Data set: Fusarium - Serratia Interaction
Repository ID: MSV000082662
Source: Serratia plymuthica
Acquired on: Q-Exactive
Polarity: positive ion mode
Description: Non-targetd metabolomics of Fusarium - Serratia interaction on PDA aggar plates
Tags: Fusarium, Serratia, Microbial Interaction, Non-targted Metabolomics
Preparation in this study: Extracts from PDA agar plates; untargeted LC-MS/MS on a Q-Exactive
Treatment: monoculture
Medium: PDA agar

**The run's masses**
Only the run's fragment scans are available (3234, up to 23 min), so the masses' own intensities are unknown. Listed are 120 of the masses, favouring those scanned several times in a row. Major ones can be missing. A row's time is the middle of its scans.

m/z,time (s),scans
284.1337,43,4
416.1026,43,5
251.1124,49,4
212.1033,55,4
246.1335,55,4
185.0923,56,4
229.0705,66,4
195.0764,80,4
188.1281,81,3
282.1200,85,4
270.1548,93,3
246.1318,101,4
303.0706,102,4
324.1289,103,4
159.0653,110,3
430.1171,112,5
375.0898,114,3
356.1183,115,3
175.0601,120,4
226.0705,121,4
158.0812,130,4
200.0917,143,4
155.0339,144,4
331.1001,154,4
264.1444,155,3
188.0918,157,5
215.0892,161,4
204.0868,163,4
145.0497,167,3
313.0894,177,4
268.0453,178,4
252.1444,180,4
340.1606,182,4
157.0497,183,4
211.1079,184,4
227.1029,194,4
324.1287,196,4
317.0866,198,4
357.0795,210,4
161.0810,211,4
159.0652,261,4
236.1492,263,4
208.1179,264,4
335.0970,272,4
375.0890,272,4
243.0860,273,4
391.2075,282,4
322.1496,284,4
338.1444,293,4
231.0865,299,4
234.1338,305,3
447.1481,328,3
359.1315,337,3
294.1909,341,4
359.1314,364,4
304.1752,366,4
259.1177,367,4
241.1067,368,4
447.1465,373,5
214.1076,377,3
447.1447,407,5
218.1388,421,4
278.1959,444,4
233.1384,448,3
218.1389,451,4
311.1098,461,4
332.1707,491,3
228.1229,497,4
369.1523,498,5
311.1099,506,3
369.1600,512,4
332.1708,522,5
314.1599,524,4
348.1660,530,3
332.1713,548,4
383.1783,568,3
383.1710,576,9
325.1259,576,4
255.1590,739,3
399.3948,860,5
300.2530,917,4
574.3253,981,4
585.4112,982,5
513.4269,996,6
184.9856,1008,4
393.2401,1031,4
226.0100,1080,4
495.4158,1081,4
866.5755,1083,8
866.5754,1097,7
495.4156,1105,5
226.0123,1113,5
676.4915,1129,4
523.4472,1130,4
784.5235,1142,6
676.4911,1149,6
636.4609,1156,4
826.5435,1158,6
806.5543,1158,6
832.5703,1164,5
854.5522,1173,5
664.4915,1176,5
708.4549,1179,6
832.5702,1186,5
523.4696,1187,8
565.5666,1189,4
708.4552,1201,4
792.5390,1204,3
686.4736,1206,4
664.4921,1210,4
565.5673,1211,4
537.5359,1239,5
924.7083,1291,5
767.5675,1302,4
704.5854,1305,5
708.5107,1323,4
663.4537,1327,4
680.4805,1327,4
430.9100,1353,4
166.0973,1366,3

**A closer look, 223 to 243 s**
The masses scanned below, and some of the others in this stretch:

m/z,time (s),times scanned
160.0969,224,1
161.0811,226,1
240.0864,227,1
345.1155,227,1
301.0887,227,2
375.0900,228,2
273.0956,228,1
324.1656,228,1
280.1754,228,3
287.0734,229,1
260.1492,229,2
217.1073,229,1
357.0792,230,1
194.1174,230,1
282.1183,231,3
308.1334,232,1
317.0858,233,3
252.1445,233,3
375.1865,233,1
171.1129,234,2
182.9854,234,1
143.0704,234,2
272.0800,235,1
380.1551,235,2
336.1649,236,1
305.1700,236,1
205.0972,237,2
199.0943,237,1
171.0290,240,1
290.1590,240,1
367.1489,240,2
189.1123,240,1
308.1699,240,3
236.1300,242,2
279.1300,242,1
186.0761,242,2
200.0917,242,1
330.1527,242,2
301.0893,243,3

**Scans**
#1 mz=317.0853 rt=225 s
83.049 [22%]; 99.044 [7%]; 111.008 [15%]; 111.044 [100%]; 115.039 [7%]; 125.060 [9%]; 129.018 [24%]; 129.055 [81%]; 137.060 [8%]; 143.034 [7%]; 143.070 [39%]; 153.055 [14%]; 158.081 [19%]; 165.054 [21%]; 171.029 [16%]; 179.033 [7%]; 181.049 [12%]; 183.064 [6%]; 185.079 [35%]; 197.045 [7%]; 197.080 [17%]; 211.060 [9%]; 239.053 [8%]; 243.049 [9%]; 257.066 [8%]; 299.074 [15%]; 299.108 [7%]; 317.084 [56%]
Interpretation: Neutral losses: H2O to 299.074. By mass alone: 153.055 C8H9O3+, 143.070 C7H11O3+, 115.039 C5H7O3+, 111.008 C5H3O3+, 99.044 C5H7O2+, 83.049 C5H7O+. Formula candidates: C11H18NaO9+, score 0.17. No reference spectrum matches.

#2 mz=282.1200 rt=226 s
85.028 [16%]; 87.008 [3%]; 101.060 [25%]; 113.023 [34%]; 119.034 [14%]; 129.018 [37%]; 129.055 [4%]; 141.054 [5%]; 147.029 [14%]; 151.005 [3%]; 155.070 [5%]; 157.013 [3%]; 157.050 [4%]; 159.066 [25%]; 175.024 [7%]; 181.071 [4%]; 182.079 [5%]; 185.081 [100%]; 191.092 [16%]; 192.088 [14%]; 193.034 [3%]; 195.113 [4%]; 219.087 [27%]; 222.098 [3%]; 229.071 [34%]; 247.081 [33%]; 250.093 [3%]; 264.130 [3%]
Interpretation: Ion C10H20NO8+, likely [M+NH4]+ of C10H16O8; structure open. (p = 0.95).
Assigned peaks:
  85.028 C4H5O2+ (loss of C6H15NO6)
  101.060 C5H9O2+ (loss of C5H11NO6)
  113.023 C5H5O3+
  119.034 C4H7O4+ (loss of C6H13NO4)
  129.018 C5H5O4+
  141.054 C7H9O3+
  147.029 C5H7O5+ (loss of C5H13NO3)
  155.070 C8H11O3+
  159.066 C7H11O4+ (loss of C3H9NO4)
  185.081 C9H13O4+
  191.092 C8H15O5+ (loss of C2H5NO3)
  192.088 C7H14NO5+ (loss of C3H6O3)
  219.087 C9H15O6+ (loss of CH5NO2)
  229.071 C10H13O6+ (loss of 2 H2O + NH3)
  247.081 C10H15O7+ (loss of H2O + NH3)

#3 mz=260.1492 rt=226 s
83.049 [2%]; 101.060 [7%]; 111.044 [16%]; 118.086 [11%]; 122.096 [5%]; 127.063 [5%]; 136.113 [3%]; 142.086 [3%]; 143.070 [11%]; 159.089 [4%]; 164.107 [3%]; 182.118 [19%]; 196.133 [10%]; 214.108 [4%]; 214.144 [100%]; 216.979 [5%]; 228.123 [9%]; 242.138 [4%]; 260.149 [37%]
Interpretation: Ion C12H22NO5+, likely [M+H]+ of C12H21NO5; structure open. (p = 0.99). Class: Carboxylic acids and derivatives.
Assigned peaks:
  101.060 C5H9O2+ (loss of C7H13NO3)
  111.044 C6H7O2+ (loss of C6H15NO3)
  118.086 C5H12NO2+ (loss of C7H10O3)
  122.096 C8H12N+ (loss of C4H10O5)
  143.070 C7H11O3+ (loss of C5H11NO2)
  182.118 C10H16NO2+ (loss of C2H6O3)
  196.133 C11H18NO2+ (loss of CH2O2 + H2O)
  214.108 C10H16NO4+ (loss of C2H6O)
  214.144 C11H20NO3+ (loss of CH2O2)
  228.123 C11H18NO4+ (loss of CH4O)
  242.138 C12H20NO4+ (loss of H2O)
  260.149 precursor
Ranked candidates for C12H21NO5 [M+H]+:
  2-[(6-methoxy-6-oxohexanoyl)amino]-3-methylbutanoic acid, COC(=O)CCCCC(=O)NC(C(=O)O)C(C)C: 0.11
  none of these: 0.89

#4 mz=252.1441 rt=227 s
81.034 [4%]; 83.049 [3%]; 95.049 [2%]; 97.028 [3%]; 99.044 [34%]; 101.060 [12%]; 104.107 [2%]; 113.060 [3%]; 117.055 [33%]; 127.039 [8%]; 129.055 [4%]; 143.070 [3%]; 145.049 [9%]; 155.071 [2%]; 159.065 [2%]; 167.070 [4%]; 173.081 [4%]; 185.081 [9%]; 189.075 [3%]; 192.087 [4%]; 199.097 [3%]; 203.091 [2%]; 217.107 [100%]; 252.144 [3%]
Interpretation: Ion C10H22NO6+, likely [M+NH4]+ of C10H18O6; structure open. (p = 0.97).
Assigned peaks:
  99.044 C5H7O2+
  101.060 C5H9O2+ (loss of C5H13NO4)
  117.055 C5H9O3+ (loss of C5H13NO3)
  127.039 C6H7O3+
  185.081 C9H13O4+
  217.107 C10H17O5+ (loss of H2O + NH3)
  252.144 precursor

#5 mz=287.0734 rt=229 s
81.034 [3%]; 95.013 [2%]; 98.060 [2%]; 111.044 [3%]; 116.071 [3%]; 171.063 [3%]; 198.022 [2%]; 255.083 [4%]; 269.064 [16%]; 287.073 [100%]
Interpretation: Comes out with scan 2, and together they fit one molecule, C10H16O8, as [M+NH4]+ there and [M+Na]+ here. The ion is then C10H16NaO8+.
Assigned peaks:
  81.034 C5H5O+
  95.013 C5H3O2+
  111.044 C6H7O2+ (loss of C4H9NaO6)
  171.063 C6H12NaO4+ (loss of C4H4O4)
  269.064 C10H14NaO7+ (loss of H2O)
  287.073 precursor

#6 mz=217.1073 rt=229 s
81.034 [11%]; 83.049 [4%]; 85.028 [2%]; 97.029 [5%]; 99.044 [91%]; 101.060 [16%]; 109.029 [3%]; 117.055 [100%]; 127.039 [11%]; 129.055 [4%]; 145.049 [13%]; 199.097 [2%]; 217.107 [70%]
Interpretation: Composition C10H17O5+; not identified further. (p = 0.98).
Assigned peaks:
  81.034 C5H5O+ (loss of C5H12O4)
  83.049 C5H7O+ (loss of C5H10O4)
  97.029 C5H5O2+ (loss of C5H12O3)
  99.044 C5H7O2+ (loss of C5H10O3)
  101.060 C5H9O2+ (loss of C5H8O3)
  117.055 C5H9O3+ (loss of C5H8O2)
  127.039 C6H7O3+ (loss of C4H10O2)
  129.055 C6H9O3+ (loss of C4H8O2)
  145.049 C6H9O4+ (loss of C4H8O)
  217.107 precursor

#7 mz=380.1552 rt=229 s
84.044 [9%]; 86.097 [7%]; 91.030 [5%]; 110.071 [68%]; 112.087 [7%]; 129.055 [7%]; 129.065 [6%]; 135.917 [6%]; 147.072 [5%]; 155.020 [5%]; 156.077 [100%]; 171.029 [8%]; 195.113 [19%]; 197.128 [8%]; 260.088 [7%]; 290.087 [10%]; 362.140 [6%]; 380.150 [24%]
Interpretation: By mass alone: 156.077 C6H10N3O2+, 129.055 C6H9O3+, 86.097 C5H12N+, 84.044 C4H6NO+. Formula: undetermined. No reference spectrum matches.

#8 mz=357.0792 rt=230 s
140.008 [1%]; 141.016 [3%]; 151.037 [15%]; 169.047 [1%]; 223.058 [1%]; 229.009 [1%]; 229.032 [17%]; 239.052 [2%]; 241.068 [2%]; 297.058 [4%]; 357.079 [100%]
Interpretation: Ion C13H18NaO10+, likely [M+Na]+ of C13H18O10; structure open. (p = 0.91). Class: Carboxylic acids and derivatives.
Assigned peaks:
  141.016 C4H6NaO4+
  151.037 C6H8NaO3+
  223.058 C9H12NaO5+ (loss of C4H6O5)
  229.032 C7H10NaO7+ (loss of C6H8O3)
  239.052 C9H12NaO6+ (loss of C4H6O4)
  241.068 C9H14NaO6+ (loss of C4H4O4)
  297.058 C11H14NaO8+ (loss of C2H4O2)
  357.079 precursor

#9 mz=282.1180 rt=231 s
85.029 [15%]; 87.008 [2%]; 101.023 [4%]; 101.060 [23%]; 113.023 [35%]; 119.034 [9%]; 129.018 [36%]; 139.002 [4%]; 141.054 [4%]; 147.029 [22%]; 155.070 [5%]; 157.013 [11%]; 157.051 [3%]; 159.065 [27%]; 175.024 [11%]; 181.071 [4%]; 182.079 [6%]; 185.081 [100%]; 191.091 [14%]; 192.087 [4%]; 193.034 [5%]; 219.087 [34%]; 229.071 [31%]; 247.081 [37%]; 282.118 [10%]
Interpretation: Ion C10H20NO8+, likely [M+NH4]+ of C10H16O8; structure open. (p = 0.95).
Assigned peaks:
  85.029 C4H5O2+ (loss of C6H15NO6)
  101.060 C5H9O2+ (loss of C5H11NO6)
  113.023 C5H5O3+
  119.034 C4H7O4+ (loss of C6H13NO4)
  129.018 C5H5O4+
  141.054 C7H9O3+
  147.029 C5H7O5+ (loss of C5H13NO3)
  155.070 C8H11O3+
  159.065 C7H11O4+ (loss of C3H9NO4)
  181.071 C6H13O6+ (loss of C4H7NO2)
  185.081 C9H13O4+
  191.091 C8H15O5+ (loss of C2H5NO3)
  193.034 C6H9O7+ (loss of C4H11NO)
  219.087 C9H15O6+ (loss of CH5NO2)
  229.071 C10H13O6+ (loss of 2 H2O + NH3)
  247.081 C10H15O7+ (loss of H2O + NH3)
  282.118 precursor

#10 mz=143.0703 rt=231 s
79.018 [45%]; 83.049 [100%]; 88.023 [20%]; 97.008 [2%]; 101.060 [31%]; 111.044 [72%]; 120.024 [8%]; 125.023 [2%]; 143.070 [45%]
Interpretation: Composition C7H11O3+; not identified further. May be an in-source fragment. (p = 1.00).
Assigned peaks:
  79.018 C5H3O+
  83.049 C5H7O+ (loss of C2H4O2)
  101.060 C5H9O2+ (loss of C2H2O)
  111.044 C6H7O2+ (loss of CH4O)
  143.070 precursor

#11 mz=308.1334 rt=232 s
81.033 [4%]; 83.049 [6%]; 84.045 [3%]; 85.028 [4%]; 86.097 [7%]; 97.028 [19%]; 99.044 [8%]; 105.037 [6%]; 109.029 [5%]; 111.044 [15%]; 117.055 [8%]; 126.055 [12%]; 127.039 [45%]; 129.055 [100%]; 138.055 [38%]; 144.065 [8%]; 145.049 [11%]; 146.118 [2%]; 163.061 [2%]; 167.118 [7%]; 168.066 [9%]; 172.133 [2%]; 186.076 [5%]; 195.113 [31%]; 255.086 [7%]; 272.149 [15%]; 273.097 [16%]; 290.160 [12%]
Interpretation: Composition C12H22NO8+; not identified further. (p = 0.99).
Assigned peaks:
  81.033 C5H5O+
  83.049 C5H7O+
  85.028 C4H5O2+
  97.028 C5H5O2+
  99.044 C5H7O2+
  109.029 C6H5O2+
  111.044 C6H7O2+ (loss of C6H15NO6)
  117.055 C5H9O3+ (loss of C7H13NO5)
  127.039 C6H7O3+ (loss of C6H15NO5)
  129.055 C6H9O3+ (loss of C6H13NO5)
  145.049 C6H9O4+ (loss of C6H13NO4)
  168.066 C8H10NO3+
  186.076 C8H12NO4+ (loss of C4H10O4)
  255.086 C12H15O6+ (loss of 2 H2O + NH3)
  273.097 C12H17O7+ (loss of H2O + NH3)

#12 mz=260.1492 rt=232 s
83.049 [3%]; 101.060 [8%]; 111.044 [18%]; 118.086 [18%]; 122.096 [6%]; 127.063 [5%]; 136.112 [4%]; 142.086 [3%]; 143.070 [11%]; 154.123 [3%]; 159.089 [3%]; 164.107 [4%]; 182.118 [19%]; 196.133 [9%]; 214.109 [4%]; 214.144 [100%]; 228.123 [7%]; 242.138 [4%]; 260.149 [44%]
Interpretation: Ion C12H22NO5+, likely [M+H]+ of C12H21NO5; structure open. (p = 0.99). Class: Carboxylic acids and derivatives.
Assigned peaks:
  101.060 C5H9O2+ (loss of C7H13NO3)
  111.044 C6H7O2+ (loss of C6H15NO3)
  118.086 C5H12NO2+ (loss of C7H10O3)
  122.096 C8H12N+ (loss of C4H10O5)
  143.070 C7H11O3+ (loss of C5H11NO2)
  182.118 C10H16NO2+ (loss of C2H6O3)
  196.133 C11H18NO2+ (loss of CH2O2 + H2O)
  214.144 C11H20NO3+ (loss of CH2O2)
  228.123 C11H18NO4+ (loss of CH4O)
  242.138 C12H20NO4+ (loss of H2O)
  260.149 precursor
Ranked candidates for C12H21NO5 [M+H]+:
  2-[(6-methoxy-6-oxohexanoyl)amino]-3-methylbutanoic acid, COC(=O)CCCCC(=O)NC(C(=O)O)C(C)C: 0.26
  none of these: 0.74

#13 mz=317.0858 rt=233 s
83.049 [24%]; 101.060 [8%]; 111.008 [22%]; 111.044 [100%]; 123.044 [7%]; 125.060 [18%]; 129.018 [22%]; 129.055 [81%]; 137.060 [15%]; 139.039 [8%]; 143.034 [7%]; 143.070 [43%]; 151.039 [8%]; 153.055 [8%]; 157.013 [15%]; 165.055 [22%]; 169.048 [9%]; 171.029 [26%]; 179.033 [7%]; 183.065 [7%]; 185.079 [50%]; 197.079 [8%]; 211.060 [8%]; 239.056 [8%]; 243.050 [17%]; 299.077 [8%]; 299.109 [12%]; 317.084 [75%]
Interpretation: By mass alone: 143.070 C7H11O3+, 139.039 C7H7O3+, 129.055 C6H9O3+, 111.044 C6H7O2+, 111.008 C5H3O3+, 101.060 C5H9O2+, 83.049 C5H7O+. Formula candidates: C12H14N4NaO5+, score 0.08. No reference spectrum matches.

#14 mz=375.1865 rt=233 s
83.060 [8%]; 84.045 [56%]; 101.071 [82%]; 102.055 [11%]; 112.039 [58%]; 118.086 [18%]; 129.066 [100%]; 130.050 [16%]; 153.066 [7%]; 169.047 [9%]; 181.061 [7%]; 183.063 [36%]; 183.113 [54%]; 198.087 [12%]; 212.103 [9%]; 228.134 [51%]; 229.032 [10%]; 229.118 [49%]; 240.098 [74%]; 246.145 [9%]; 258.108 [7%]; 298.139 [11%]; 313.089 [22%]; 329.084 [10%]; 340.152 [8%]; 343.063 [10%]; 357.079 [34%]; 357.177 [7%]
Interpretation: By mass alone: 130.050 C5H8NO3+, 129.066 C5H9N2O2+, 118.086 C5H12NO2+, 112.039 C5H6NO2+, 102.055 C4H8NO2+, 101.071 C4H9N2O+, 84.045 C4H6NO+, 83.060 C4H7N2+. Formula candidates: C15H27N4O7+, score 0.13. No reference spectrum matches.

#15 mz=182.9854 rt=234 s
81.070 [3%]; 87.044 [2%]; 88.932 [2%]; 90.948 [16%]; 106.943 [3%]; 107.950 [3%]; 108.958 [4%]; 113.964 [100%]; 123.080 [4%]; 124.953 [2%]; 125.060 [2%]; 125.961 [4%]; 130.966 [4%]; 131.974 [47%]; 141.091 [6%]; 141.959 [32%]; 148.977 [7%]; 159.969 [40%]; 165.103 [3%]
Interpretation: Likely inorganic or metal-containing ion. (p = 0.80)

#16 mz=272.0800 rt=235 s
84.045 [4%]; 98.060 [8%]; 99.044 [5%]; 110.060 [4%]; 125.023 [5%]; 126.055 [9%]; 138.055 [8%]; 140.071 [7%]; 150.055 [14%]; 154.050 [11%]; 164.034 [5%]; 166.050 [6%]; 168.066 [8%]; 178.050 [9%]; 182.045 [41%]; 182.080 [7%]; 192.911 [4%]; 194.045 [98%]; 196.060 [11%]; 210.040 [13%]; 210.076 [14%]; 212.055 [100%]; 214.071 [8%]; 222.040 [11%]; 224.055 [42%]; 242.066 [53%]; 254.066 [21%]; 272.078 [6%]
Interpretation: Likely metal adduct ion. (p = 0.62)

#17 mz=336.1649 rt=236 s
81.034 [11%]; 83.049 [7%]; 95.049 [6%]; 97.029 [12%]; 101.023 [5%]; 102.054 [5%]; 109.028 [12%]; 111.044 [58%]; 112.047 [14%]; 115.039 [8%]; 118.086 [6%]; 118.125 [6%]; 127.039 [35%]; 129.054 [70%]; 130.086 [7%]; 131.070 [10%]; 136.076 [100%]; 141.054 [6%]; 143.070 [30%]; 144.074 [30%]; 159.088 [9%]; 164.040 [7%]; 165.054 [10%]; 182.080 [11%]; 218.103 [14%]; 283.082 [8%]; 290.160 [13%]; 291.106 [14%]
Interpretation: Tentative composition C14H26NO8+. (p = 0.88).
Assigned peaks:
  81.034 C5H5O+
  83.049 C5H7O+
  95.049 C6H7O+
  97.029 C5H5O2+
  101.023 C4H5O3+
  102.054 C4H8NO2+
  109.028 C6H5O2+
  111.044 C6H7O2+
  115.039 C5H7O3+
  118.086 C5H12NO2+
  127.039 C6H7O3+
  129.054 C6H9O3+
  130.086 C6H12NO2+
  131.070 C6H11O3+
  136.076 C8H10NO+
  141.054 C7H9O3+ (loss of C7H17NO5)
  143.070 C7H11O3+ (loss of C7H15NO5)
  165.054 C9H9O3+
  182.080 C9H12NO3+
  218.103 C9H16NO5+ (loss of C5H10O3)
  290.160 C13H24NO6+ (loss of CH2O2)
  291.106 C12H19O8+ (loss of C2H7N)

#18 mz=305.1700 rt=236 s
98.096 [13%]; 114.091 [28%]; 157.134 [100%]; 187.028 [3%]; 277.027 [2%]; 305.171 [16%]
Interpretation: Formula candidates: C13H25N2O6+, score 0.57. The first would be C13H24N2O6 as [M+H]+. Under C13H25N2O6+: peaks explained: 157.134 C8H17N2O+, 114.091 C6H12NO+, 98.096 C6H12N+. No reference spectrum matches.

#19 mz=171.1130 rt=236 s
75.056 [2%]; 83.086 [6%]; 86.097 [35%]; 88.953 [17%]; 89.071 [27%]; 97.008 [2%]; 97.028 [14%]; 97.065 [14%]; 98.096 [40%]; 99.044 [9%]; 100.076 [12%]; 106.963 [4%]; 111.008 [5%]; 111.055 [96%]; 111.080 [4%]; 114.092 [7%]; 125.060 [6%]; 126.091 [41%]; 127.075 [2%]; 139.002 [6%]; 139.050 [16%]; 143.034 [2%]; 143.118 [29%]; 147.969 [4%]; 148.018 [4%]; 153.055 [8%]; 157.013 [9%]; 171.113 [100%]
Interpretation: Ion C8H15N2O2+, likely [M+H]+ of C8H14N2O2; structure open. (p = 0.84).
Assigned peaks:
  83.086 C6H11+ (loss of C2H4N2O2)
  86.097 C5H12N+ (loss of C3H3NO2)
  89.071 C3H9N2O+ (loss of C5H6O)
  97.028 C5H5O2+ (loss of C3H10N2)
  97.065 C6H9O+ (loss of C2H6N2O)
  98.096 C6H12N+ (loss of C2H3NO2)
  99.044 C5H7O2+ (loss of C3H8N2)
  100.076 C5H10NO+ (loss of C3H5NO)
  111.055 C5H7N2O+ (loss of C3H8O)
  111.080 C7H11O+ (loss of CH4N2O)
  114.092 C6H12NO+ (loss of C2H3NO)
  125.060 C7H9O2+ (loss of CH6N2)
  126.091 C7H12NO+ (loss of CH3NO)
  143.118 C7H15N2O+ (loss of CO)
  171.113 precursor
Ranked candidates for C8H14N2O2 [M+H]+:
  2-methyl-5-propan-2-yl-2,5-dihydropyrazine-3,6-diol, CC1N=C(O)C(C(C)C)N=C1O: 0.07
  3-(2-methylpropyl)piperazine-2,5-dione, CC(C)CC1NC(=O)CNC1=O: 0.05
  none of these: 0.88

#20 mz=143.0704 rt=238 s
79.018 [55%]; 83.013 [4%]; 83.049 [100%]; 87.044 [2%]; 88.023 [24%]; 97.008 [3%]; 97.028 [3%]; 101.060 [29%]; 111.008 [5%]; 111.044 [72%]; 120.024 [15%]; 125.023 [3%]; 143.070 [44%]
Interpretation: Composition C7H11O3+; not identified further. (p = 1.00).
Assigned peaks:
  79.018 C5H3O+
  83.049 C5H7O+ (loss of C2H4O2)
  101.060 C5H9O2+ (loss of C2H2O)
  111.044 C6H7O2+ (loss of CH4O)
  143.070 precursor

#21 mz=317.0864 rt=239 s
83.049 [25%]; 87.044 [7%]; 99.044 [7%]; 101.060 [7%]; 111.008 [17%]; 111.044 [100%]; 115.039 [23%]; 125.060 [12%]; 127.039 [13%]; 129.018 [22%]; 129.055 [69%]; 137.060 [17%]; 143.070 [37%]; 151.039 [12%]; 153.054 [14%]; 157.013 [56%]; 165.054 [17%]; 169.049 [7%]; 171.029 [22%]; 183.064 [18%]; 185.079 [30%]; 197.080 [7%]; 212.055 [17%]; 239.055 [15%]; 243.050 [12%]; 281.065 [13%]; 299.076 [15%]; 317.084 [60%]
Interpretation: Tentative composition C13H17O9+. Another ion of the same compound would help confirm this. (p = 0.52).
Assigned peaks:
  83.049 C5H7O+
  87.044 C4H7O2+
  99.044 C5H7O2+
  101.060 C5H9O2+
  111.008 C5H3O3+
  111.044 C6H7O2+
  115.039 C5H7O3+
  125.060 C7H9O2+ (loss of C6H8O7)
  127.039 C6H7O3+ (loss of C7H10O6)
  129.018 C5H5O4+ (loss of C8H12O5)
  129.055 C6H9O3+ (loss of C7H8O6)
  137.060 C8H9O2+ (loss of C5H8O7)
  143.070 C7H11O3+ (loss of C6H6O6)
  151.039 C8H7O3+ (loss of C5H10O6)
  157.013 C6H5O5+ (loss of C7H12O4)
  165.054 C9H9O3+ (loss of C4H8O6)
  169.049 C8H9O4+ (loss of C5H8O5)
  171.029 C7H7O5+ (loss of C6H10O4)
  239.055 C11H11O6+ (loss of C2H6O3)
  243.050 C10H11O7+ (loss of C3H6O2)
  281.065 C13H13O7+ (loss of 2 H2O)
  299.076 C13H15O8+ (loss of H2O)
  317.084 precursor

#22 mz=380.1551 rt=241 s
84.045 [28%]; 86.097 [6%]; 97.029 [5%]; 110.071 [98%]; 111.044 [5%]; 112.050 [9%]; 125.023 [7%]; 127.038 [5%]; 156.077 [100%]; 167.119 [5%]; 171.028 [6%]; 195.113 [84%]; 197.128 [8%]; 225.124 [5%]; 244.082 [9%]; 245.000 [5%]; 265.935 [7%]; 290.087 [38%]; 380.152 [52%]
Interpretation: By mass alone: 167.119 C9H15N2O+, 156.077 C6H10N3O2+, 112.050 C4H6N3O+, 86.097 C5H12N+, 84.045 C4H6NO+. Formula: undetermined. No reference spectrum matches.

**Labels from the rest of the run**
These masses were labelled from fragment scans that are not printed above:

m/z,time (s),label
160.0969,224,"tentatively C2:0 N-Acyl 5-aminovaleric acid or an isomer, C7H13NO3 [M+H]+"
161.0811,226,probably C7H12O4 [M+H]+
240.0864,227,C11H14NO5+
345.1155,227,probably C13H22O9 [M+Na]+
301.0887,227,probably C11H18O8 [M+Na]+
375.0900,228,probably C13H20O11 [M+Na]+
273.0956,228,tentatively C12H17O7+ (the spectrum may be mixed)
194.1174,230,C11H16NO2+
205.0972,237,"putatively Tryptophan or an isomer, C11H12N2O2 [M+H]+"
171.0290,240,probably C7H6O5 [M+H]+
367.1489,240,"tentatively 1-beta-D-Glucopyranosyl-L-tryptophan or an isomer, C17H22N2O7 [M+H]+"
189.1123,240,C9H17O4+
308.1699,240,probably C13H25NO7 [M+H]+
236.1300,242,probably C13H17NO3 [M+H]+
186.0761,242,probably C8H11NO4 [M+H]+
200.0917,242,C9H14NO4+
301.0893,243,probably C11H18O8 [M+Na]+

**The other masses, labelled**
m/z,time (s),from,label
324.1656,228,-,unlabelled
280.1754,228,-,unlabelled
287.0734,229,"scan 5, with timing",probably [M+Na]+ of the molecule that gives 282.1183 (C10H16O8)
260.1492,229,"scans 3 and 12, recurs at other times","probably C12H21NO5 [M+H]+ (perhaps background, or a peak's tail)"
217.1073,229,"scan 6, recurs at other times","C10H17O5+ (perhaps background, or a peak's tail)"
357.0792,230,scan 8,probably C13H18O10 [M+Na]+
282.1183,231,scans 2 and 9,probably C10H16O8 [M+NH4]+
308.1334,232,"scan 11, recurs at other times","C12H22NO8+ (perhaps background, or a peak's tail)"
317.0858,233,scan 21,tentatively C13H17O9+
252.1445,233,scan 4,probably C10H18O6 [M+NH4]+
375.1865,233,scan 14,unlabelled
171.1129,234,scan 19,probably C8H14N2O2 [M+H]+
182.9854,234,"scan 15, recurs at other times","probably an inorganic or metal-containing ion (perhaps background, or a peak's tail)"
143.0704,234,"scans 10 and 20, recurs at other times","C7H11O3+ (perhaps background, or a peak's tail)"
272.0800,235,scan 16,probably a metal adduct ion
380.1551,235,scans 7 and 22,unlabelled
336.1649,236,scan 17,tentatively C14H26NO8+
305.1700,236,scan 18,unlabelled
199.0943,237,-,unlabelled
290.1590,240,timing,probably [M+H-H2O]+ of the molecule that gives 308.1699 (C13H25NO7)
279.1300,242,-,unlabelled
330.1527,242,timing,probably [M+Na]+ of the molecule that gives 308.1699 (C13H25NO7)

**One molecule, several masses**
- At 231 s, 2 masses probably come from one molecule, C10H16O8: 282.1183 [M+NH4]+ and 287.0734 [M+Na]+.
- At 240 s, 3 masses probably come from one molecule, C13H25NO7: 308.1699 [M+H]+, 330.1527 [M+Na]+ and 290.1590 [M+H-H2O]+.